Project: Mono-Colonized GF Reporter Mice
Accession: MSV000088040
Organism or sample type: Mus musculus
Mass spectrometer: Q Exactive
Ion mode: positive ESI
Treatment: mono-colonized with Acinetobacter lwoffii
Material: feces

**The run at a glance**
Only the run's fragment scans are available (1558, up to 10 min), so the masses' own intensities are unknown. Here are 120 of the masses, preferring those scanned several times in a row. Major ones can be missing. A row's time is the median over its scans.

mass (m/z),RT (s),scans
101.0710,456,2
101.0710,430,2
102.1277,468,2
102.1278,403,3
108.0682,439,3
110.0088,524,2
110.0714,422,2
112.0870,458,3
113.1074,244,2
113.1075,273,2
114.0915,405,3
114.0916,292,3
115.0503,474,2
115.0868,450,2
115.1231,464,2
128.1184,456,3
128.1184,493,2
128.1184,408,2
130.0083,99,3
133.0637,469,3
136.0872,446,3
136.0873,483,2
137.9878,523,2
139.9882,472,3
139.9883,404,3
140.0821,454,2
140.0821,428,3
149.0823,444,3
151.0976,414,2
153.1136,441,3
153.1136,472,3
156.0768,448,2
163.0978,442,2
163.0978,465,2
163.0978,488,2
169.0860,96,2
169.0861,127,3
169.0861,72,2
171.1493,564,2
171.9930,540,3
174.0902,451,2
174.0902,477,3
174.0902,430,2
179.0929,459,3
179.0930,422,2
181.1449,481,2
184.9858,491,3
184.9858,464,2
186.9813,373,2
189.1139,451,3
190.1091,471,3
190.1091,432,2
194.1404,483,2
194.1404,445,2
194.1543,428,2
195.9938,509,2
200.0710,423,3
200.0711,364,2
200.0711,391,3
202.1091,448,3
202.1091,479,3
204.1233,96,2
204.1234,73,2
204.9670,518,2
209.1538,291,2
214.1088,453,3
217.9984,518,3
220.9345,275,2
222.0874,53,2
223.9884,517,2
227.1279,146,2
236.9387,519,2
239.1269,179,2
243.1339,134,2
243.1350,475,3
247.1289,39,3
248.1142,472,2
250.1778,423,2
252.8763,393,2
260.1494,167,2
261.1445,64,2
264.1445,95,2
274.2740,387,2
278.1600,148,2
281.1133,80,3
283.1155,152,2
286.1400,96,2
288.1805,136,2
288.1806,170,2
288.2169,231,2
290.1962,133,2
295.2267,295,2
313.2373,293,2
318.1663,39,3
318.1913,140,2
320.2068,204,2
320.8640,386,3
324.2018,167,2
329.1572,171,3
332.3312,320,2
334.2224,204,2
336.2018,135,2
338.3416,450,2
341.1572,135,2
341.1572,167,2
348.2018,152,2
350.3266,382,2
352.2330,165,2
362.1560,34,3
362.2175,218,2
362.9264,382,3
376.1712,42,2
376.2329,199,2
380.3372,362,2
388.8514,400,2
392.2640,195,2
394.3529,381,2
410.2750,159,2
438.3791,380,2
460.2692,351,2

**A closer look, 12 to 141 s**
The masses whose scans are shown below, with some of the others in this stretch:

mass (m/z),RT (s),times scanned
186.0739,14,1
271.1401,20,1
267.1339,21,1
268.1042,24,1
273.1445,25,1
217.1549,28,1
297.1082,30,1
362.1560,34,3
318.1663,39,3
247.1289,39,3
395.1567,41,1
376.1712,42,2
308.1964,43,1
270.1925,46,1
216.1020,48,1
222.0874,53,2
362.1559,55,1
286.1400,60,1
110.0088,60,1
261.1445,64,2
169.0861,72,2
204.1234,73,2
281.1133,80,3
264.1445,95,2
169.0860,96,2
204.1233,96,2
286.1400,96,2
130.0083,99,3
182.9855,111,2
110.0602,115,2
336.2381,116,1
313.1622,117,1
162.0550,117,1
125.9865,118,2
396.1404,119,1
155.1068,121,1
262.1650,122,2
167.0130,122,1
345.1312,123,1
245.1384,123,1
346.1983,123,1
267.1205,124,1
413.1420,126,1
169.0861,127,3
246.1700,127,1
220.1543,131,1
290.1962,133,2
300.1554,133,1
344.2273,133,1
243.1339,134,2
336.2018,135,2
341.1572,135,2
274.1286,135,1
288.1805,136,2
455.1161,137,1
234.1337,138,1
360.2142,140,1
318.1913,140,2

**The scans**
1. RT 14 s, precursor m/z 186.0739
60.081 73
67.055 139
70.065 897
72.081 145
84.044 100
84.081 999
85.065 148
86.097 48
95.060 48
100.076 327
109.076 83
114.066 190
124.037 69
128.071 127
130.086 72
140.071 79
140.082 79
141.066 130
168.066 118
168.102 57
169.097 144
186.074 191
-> Composition C6H13NNaO4+; not identified further. This ion alone may not settle the call. Confidence 0.94.
Annotated peaks: 60.081: C3H10N+ (C3H3NaO4 lost) | 67.055: C5H7+ | 70.065: C4H8N+ (C2H5NaO4 lost) | 72.081: C4H10N+ (C2H3NaO4 lost) | 84.044: C4H6NO+ | 84.081: C5H10N+ (CH3NaO4 lost) | 85.065: C5H9O+ (CH4NNaO3 lost) | 100.076: C5H10NO+ (CH3NaO3 lost) | 124.037: C4H7NNaO2+ (C2H6O2 lost) | 128.071: C6H10NO2+ | 186.074: C6H13NNaO4+ (precursor)

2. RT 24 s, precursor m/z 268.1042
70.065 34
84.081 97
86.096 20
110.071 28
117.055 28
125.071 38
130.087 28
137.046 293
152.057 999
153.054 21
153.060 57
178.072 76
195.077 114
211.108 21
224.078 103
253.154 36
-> Ion C10H14N5O4+, likely [M+H]+ of C10H13N5O4; structure open. Confidence 0.96.
Annotated peaks: 84.081: C5H10N+ (C5H4N4O4 lost) | 137.046: C5H5N4O+ (C5H9NO3 lost) | 152.057: C5H6N5O+ (C5H8O3 lost) | 178.072: C7H8N5O+ (C3H6O3 lost) | 195.077: C9H11N2O3+ (CH3N3O lost) | 224.078: C8H10N5O3+ (C2H4O lost)

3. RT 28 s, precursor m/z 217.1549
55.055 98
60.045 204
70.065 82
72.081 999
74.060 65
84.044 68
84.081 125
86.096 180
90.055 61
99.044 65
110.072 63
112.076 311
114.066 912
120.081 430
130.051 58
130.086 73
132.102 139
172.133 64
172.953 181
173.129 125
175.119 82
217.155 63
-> Ion C10H21N2O3+, likely [M+H]+ of C10H20N2O3; structure open. Confidence 0.93. Likely class: Carboxylic acids and derivatives.
Annotated peaks: 55.055: C4H7+ (C6H14N2O3 lost) | 60.045: C2H6NO+ (C8H15NO2 lost) | 70.065: C4H8N+ (C6H13NO3 lost) | 72.081: C4H10N+ (C6H11NO3 lost) | 74.060: C3H8NO+ (C7H13NO2 lost) | 84.044: C4H6NO+ (C6H15NO2 lost) | 84.081: C5H10N+ (C5H11NO3 lost) | 86.096: C5H12N+ (C5H9NO3 lost) | 90.055: C3H8NO2+ (C7H13NO lost) | 99.044: C5H7O2+ (C5H14N2O lost) | 112.076: C6H10NO+ (C4H11NO2 lost) | 120.081: C8H10N+ | 130.051: C5H8NO3+ (C5H13N lost) | 130.086: C6H12NO2+ (C4H9NO lost) | 132.102: C6H14NO2+ (C4H7NO lost) | 172.133: C9H18NO2+ (CH3NO lost) | 173.129: C8H17N2O2+ (C2H4O lost) | 217.155: C10H21N2O3+ (precursor)

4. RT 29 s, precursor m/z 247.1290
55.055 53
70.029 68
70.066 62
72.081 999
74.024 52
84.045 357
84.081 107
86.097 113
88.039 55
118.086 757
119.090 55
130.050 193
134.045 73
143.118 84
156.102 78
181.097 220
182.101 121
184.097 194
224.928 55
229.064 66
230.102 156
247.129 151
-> Level 3: related to the [M+H]+ ion of gamma-Glutamylleucine, CC(C)CC(N=C(O)CCC(N)C(=O)O)C(=O)O, with -CH2 (-14.0157 Da). 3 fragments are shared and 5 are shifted. So [M+H]+ of C10H18N2O5. The formula is firmer than the structure.
Annotated peaks: 70.029: C3H4NO+ (C7H15NO4 lost) | 72.081: C4H10N+ (C6H9NO5 lost) | 84.045: C4H6NO+ (C6H13NO4 lost) | 86.097: C5H12N+ (C5H7NO5 lost) | 88.039: C3H6NO2+ (C7H13NO3 lost) | 118.086: C5H12NO2+ (C5H7NO3 lost) | 130.050: C5H8NO3+ (C5H11NO2 lost) | 156.102: C8H14NO2+ (C2H5NO3 lost) | 184.097: C9H14NO3+ (CH5NO2 lost) | 230.102: C10H16NO5+ (NH3 lost) | 247.129: C10H19N2O5+ (precursor)

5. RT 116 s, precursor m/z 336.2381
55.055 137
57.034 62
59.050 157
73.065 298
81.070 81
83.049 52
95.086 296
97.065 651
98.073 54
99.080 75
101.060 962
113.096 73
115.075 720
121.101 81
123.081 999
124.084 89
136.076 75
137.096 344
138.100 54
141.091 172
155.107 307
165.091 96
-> Ion C16H34NO6+, likely [M+NH4]+ of C16H30O6; structure open. Confidence 0.88.
Annotated peaks: 55.055: C4H7+ | 57.034: C3H5O+ | 59.050: C3H7O+ | 73.065: C4H9O+ | 81.070: C6H9+ | 83.049: C5H7O+ | 95.086: C7H11+ | 97.065: C6H9O+ | 99.080: C6H11O+ | 101.060: C5H9O2+ | 113.096: C7H13O+ | 115.075: C6H11O2+ | 121.101: C9H13+ | 123.081: C8H11O+ | 137.096: C9H13O+ | 141.091: C8H13O2+ | 155.107: C9H15O2+ | 165.091: C10H13O2+

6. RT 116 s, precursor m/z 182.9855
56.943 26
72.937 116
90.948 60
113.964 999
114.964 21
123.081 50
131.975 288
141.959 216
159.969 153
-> Likely inorganic or metal-containing ion. Confidence 0.80.

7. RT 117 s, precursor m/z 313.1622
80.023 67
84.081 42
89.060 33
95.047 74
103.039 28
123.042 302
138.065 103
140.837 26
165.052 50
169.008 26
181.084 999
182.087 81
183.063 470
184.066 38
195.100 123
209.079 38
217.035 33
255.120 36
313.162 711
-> Ion C14H26NaO6+, likely [M+Na]+ of C14H26O6; structure open. Confidence 0.89.
Annotated peaks: 95.047: C4H8NaO+ | 123.042: C5H8NaO2+ (C9H18O4 lost) | 165.052: C7H10NaO3+ (C7H16O3 lost) | 181.084: C8H14NaO3+ (C6H12O3 lost) | 183.063: C7H12NaO4+ (C7H14O2 lost) | 195.100: C9H16NaO3+ (C5H10O3 lost) | 313.162: C14H26NaO6+ (precursor)

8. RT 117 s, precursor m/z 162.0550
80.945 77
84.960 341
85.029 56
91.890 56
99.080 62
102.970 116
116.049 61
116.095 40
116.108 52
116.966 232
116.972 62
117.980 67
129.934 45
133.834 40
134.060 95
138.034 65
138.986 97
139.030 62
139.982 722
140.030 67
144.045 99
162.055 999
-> Tentative composition C9H8NO2+. Some main peaks are unassigned, so the spectrum may be mixed.

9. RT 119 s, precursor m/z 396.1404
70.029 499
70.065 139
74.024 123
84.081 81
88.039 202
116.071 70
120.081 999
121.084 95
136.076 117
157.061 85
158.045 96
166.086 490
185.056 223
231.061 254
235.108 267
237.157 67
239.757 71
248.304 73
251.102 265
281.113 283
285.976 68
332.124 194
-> Ion C17H22N3O8+, likely [M+H]+ of C17H21N3O8; structure open. Confidence 0.96.
Chance of each structure for C17H21N3O8 [M+H]+: NC(CC(=O)NC(CC(=O)O)C(=O)NC(Cc1ccccc1)C(=O)O)C(=O)O (20%) | Asp-Asp-Phe, NC(CC(=O)O)C(=O)NC(CC(=O)O)C(=O)NC(Cc1ccccc1)C(=O)O (16%) | not listed (64%)
Annotated peaks: 70.029: C3H4NO+ | 70.065: C4H8N+ | 74.024: C2H4NO2+ | 84.081: C5H10N+ | 88.039: C3H6NO2+ | 116.071: C5H10NO2+ | 120.081: C8H10N+ | 136.076: C8H10NO+ | 157.061: C6H9N2O3+ | 158.045: C6H8NO4+ | 166.086: C9H12NO2+ | 185.056: C7H9N2O4+ | 231.061: C8H11N2O6+ (C9H11NO2 lost) | 235.108: C12H15N2O3+ (C5H7NO5 lost) | 251.102: C12H15N2O4+ (C5H7NO4 lost) | 281.113: C13H17N2O5+ (C4H5NO3 lost) | 332.124: C16H18N3O5+ (CH2O2 + H2O lost)

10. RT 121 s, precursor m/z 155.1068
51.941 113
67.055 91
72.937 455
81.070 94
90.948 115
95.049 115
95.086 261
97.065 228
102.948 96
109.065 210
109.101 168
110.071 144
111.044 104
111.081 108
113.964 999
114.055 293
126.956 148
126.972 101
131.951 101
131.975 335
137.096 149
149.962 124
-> Ion C9H15O2+, likely [M+H]+ of C9H14O2; structure open. Some main peaks are unassigned, so the spectrum may be mixed.

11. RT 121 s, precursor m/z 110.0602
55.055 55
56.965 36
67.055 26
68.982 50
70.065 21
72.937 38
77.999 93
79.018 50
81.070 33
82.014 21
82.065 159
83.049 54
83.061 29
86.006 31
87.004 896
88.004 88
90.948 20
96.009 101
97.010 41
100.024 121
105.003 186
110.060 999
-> Composition C6H8NO+; not identified further. A better scan would help confirm this. Some main peaks are unassigned, so the spectrum may be mixed.

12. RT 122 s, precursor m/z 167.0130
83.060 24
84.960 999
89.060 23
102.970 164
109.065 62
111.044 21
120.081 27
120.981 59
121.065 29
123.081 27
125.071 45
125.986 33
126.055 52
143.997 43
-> Likely inorganic or metal-containing ion. Confidence 0.80.

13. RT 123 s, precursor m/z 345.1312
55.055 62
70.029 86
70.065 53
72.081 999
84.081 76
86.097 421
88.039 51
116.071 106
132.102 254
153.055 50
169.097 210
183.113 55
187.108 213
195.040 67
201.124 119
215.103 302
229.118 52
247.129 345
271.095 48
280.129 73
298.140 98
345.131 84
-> Low-mass fragments fit 153.055 C8H9O3+, 132.102 C6H14NO2+, 116.071 C5H10NO2+, 88.039 C3H6NO2+, 86.097 C5H12N+, 84.081 C5H10N+, 72.081 C4H10N+, 70.065 C4H8N+, 70.029 C3H4NO+, 55.055 C4H7+. Commonly read as 86.097 (leucine or isoleucine immonium), though other structures fit.

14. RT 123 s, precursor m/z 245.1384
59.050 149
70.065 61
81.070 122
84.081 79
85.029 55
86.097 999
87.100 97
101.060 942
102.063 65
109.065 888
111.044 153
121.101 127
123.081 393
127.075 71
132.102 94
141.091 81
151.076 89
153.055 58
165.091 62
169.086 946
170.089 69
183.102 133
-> Low-mass fragments fit 141.091 C8H13O2+, 123.081 C8H11O+, 121.101 C9H13+, 109.065 C7H9O+, 101.060 C5H9O2+, 86.097 C5H12N+, 85.029 C4H5O2+, 84.081 C5H10N+, 81.070 C6H9+, 70.065 C4H8N+, 59.050 C3H7O+. Commonly read as 86.097 (leucine or isoleucine immonium), though other structures fit.

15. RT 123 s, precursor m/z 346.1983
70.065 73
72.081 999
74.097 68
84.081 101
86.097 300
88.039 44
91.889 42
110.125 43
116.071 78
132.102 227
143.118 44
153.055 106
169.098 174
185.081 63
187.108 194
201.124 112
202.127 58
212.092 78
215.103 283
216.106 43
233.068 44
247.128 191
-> [M+H]+ of C15H27N3O6; a weak lead is Val-Asp-Ile, CCC(C)C(NC(=O)C(CC(=O)O)NC(=O)C(N)C(C)C)C(=O)O or something close to it. Confidence 0.52. Likely class: Polypeptides.
Chance of each structure for C15H27N3O6 [M+H]+: Val-Asp-Ile, CCC(C)C(NC(=O)C(CC(=O)O)NC(=O)C(N)C(C)C)C(=O)O (14%) | Val-Asp-Leu, CC(C)CC(NC(=O)C(CC(=O)O)NC(=O)C(N)C(C)C)C(=O)O (6%) | not listed (80%)
Annotated peaks: 70.065: C4H8N+ | 72.081: C4H10N+ | 74.097: C4H12N+ | 84.081: C5H10N+ | 86.097: C5H12N+ | 88.039: C3H6NO2+ | 116.071: C5H10NO2+ | 132.102: C6H14NO2+ | 143.118: C7H15N2O+ | 153.055: C8H9O3+ (C7H19N3O3 lost) | 169.098: C8H13N2O2+ (C7H15NO4 lost) | 185.081: C9H13O4+ (C6H15N3O2 lost) | 187.108: C8H15N2O3+ (C7H13NO3 lost) | 201.124: C9H17N2O3+ (C6H11NO3 lost) | 212.092: C10H14NO4+ (C5H14N2O2 lost) | 215.103: C9H15N2O4+ (C6H13NO2 lost) | 247.128: C10H19N2O5+ (C5H9NO lost)

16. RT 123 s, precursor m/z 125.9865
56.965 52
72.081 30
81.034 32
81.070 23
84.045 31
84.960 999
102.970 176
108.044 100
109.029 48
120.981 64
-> Likely calcium adduct ion: CaC3H4NO2+. Confidence 0.65.

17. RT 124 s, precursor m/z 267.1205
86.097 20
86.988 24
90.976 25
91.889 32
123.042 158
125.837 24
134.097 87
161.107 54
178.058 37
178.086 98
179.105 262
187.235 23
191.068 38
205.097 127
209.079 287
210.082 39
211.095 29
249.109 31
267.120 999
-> Tentative composition C12H20NaO5+. Confidence 0.51.
Annotated peaks: 123.042: C5H8NaO2+ (C7H12O3 lost) | 179.105: C9H16NaO2+ (C3H4O3 lost) | 191.068: C9H12NaO3+ (C3H8O2 lost) | 209.079: C9H14NaO4+ (C3H6O lost) | 211.095: C9H16NaO4+ (C3H4O lost) | 249.109: C12H18NaO4+ (H2O lost) | 267.120: C12H20NaO5+ (precursor)

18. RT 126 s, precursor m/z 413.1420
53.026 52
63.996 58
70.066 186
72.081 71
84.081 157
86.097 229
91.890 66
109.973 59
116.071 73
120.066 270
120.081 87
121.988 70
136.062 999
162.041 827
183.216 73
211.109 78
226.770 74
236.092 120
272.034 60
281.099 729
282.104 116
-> Likely N6-Threonylcarbamoyladenosine, CC(O)C(NC(=O)Nc1ncnc2c1ncn2C1OC(CO)C(O)C1O)C(=O)O (C15H20N6O8, [M+H]+). Confidence 0.72. Likely class: Purine nucleosides.
Chance of each structure for C15H20N6O8 [M+H]+: N6-Threonylcarbamoyladenosine, CC(O)C(NC(=O)Nc1ncnc2c1ncn2C1OC(CO)C(O)C1O)C(=O)O (72%) | not listed (28%)
Annotated peaks: 70.066: C4H8N+ | 72.081: C4H10N+ | 84.081: C5H10N+ | 86.097: C5H12N+ | 116.071: C5H10NO2+ | 120.066: C4H10NO3+ | 120.081: C8H10N+ | 136.062: C5H6N5+ protonated adenine | 162.041: C6H4N5O+ | 211.109: C10H15N2O3+ | 236.092: C12H14NO4+ (C3H7N5O4 lost) | 281.099: C10H13N6O4+ (C5H8O4 lost)

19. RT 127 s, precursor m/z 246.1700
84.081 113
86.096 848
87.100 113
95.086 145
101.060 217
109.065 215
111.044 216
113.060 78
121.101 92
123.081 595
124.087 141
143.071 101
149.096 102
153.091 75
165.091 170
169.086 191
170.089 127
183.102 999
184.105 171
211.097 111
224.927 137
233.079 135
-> Tentative composition C12H24NO4+. Confidence 0.82.
Annotated peaks: 95.086: C7H11+ (C5H13NO4 lost) | 101.060: C5H9O2+ (C7H15NO2 lost) | 109.065: C7H9O+ | 111.044: C6H7O2+ | 113.060: C6H9O2+ (C6H15NO2 lost) | 121.101: C9H13+ | 123.081: C8H11O+ | 143.071: C7H11O3+ (C5H13NO lost) | 149.096: C10H13O+ | 153.091: C9H13O2+ | 165.091: C10H13O2+ | 169.086: C9H13O3+ | 183.102: C10H15O3+

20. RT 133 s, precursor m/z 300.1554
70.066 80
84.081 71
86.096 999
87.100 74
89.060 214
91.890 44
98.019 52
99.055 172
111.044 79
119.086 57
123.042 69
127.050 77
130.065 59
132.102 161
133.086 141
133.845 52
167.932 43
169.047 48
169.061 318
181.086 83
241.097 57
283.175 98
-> Ion C13H22N3O5+, likely [M+H]+ of C13H21N3O5; structure open. Confidence 0.77. Likely class: Carboxylic acids and derivatives. A better scan would help confirm this.
Annotated peaks: 70.066: C4H8N+ | 84.081: C5H10N+ | 86.096: C5H12N+ | 89.060: C4H9O2+ | 99.055: C4H7N2O+ | 111.044: C6H7O2+ (C7H15N3O3 lost) | 119.086: C9H11+ (C4H11N3O5 lost) | 127.050: C5H7N2O2+ (C8H15NO3 lost) | 130.065: C9H8N+ | 132.102: C6H14NO2+ (C7H8N2O3 lost) | 133.086: C6H13O3+ (C7H9N3O2 lost) | 169.061: C7H9N2O3+ (C6H13NO2 lost) | 181.086: C10H13O3+ (C3H9N3O2 lost)

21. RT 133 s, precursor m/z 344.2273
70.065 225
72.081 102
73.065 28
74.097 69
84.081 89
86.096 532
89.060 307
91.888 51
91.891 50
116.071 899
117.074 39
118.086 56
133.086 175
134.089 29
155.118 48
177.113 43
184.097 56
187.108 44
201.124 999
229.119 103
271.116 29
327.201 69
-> Tentative composition C14H34NO8+. Confidence 0.89. Likely class: Organooxygen compounds.
Annotated peaks: 89.060: C4H9O2+ | 133.086: C6H13O3+ | 177.113: C8H17O4+ | 184.097: C9H14NO3+ | 327.201: C14H31O8+ (NH3 lost)

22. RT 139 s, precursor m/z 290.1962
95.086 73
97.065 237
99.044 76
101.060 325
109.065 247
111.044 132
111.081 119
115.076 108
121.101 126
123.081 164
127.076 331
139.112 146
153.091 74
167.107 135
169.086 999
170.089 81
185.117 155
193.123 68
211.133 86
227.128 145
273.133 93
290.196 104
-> Tentative composition C14H28NO5+. Confidence 0.55.
Annotated peaks: 95.086: C7H11+ (C7H17NO5 lost) | 97.065: C6H9O+ (C8H19NO4 lost) | 99.044: C5H7O2+ (C9H21NO3 lost) | 101.060: C5H9O2+ (C9H19NO3 lost) | 109.065: C7H9O+ | 111.044: C6H7O2+ | 111.081: C7H11O+ (C7H17NO4 lost) | 115.076: C6H11O2+ (C8H17NO3 lost) | 121.101: C9H13+ | 123.081: C8H11O+ | 127.076: C7H11O2+ (C7H17NO3 lost) | 139.112: C9H15O+ (C5H13NO4 lost) | 153.091: C9H13O2+ | 185.117: C10H17O3+ (C4H11NO2 lost) | 193.123: C12H17O2+ | 211.133: C12H19O3+ | 227.128: C12H19O4+ | 290.196: C14H28NO5+ (precursor)

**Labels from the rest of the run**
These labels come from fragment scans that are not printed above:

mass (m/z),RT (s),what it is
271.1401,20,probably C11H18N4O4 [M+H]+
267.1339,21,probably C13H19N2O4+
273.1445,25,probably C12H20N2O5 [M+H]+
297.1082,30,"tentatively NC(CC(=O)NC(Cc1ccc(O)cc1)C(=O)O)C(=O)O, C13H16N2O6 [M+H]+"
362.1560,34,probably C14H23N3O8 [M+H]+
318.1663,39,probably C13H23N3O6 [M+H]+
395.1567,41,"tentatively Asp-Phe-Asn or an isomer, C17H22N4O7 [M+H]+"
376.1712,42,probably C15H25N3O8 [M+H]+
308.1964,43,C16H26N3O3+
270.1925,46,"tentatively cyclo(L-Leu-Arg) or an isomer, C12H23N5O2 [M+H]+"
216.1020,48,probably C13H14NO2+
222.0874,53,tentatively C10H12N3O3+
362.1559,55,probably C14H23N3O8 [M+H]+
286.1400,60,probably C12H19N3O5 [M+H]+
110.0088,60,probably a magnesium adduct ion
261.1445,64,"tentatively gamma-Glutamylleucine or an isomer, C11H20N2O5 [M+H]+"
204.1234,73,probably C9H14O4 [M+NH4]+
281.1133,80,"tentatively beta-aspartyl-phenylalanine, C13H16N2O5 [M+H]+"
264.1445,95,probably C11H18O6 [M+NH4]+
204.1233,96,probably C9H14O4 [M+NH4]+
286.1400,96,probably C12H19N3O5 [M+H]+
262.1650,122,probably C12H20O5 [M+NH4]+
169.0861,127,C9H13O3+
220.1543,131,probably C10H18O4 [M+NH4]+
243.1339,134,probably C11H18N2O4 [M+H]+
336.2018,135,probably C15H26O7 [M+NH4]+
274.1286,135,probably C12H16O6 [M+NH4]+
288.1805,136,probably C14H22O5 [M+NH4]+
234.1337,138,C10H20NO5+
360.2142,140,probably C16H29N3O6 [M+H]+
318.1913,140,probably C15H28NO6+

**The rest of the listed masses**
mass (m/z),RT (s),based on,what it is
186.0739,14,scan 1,probably C6H13NNaO4+
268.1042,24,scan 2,probably C10H13N5O4 [M+H]+
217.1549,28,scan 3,probably C10H20N2O3 [M+H]+
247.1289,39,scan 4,probably C10H18N2O5 [M+H]+
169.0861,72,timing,probably [M+H-H2O]+ of the molecule that gives 204.1234 (C9H14O4)
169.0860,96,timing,probably [M+H-H2O]+ of the molecule that gives 204.1233 (C9H14O4)
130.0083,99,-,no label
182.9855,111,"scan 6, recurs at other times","probably an inorganic or metal-containing ion (perhaps background, or a peak's tail)"
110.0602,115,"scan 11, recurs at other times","probably C6H8NO+ (the spectrum may be mixed) (perhaps background, or a peak's tail)"
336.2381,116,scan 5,probably C16H30O6 [M+NH4]+
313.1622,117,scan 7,probably C14H26O6 [M+Na]+
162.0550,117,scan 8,tentatively C9H8NO2+ (the spectrum may be mixed)
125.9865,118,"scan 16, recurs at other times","probably a calcium adduct ion (perhaps background, or a peak's tail)"
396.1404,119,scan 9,probably C17H21N3O8 [M+H]+
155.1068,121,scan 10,probably C9H14O2 [M+H]+ (the spectrum may be mixed)
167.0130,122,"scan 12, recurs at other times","probably an inorganic or metal-containing ion (perhaps background, or a peak's tail)"
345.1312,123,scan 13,no label
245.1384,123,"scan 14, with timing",probably [M+H]+ of the molecule that gives 262.1650 (C12H20O5)
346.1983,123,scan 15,"tentatively Val-Asp-Ile or an isomer, C15H27N3O6 [M+H]+"
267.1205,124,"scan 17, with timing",probably [M+Na]+ of the molecule that gives 262.1650 (C12H20O5)
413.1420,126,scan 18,"likely N6-Threonylcarbamoyladenosine, C15H20N6O8 [M+H]+"
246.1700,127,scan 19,tentatively C12H24NO4+
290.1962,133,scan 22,tentatively C14H28NO5+
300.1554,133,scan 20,probably C13H21N3O5 [M+H]+
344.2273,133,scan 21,tentatively C14H34NO8+
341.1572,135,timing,probably [M+Na]+ of the molecule that gives 336.2018 (C15H26O7)
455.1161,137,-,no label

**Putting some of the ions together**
- At 73 s, 2 masses probably come from one molecule, C9H14O4: 204.1234 [M+NH4]+ and 169.0861 [M+H-H2O]+.
- At 96 s, 2 masses probably come from one molecule, C9H14O4: 204.1233 [M+NH4]+ and 169.0860 [M+H-H2O]+.
- At 122 s, 3 masses probably come from one molecule, C12H20O5: 262.1650 [M+NH4]+, 245.1384 [M+H]+ and 267.1205 [M+Na]+.
- At 135 s, 2 masses probably come from one molecule, C15H26O7: 336.2018 [M+NH4]+ and 341.1572 [M+Na]+.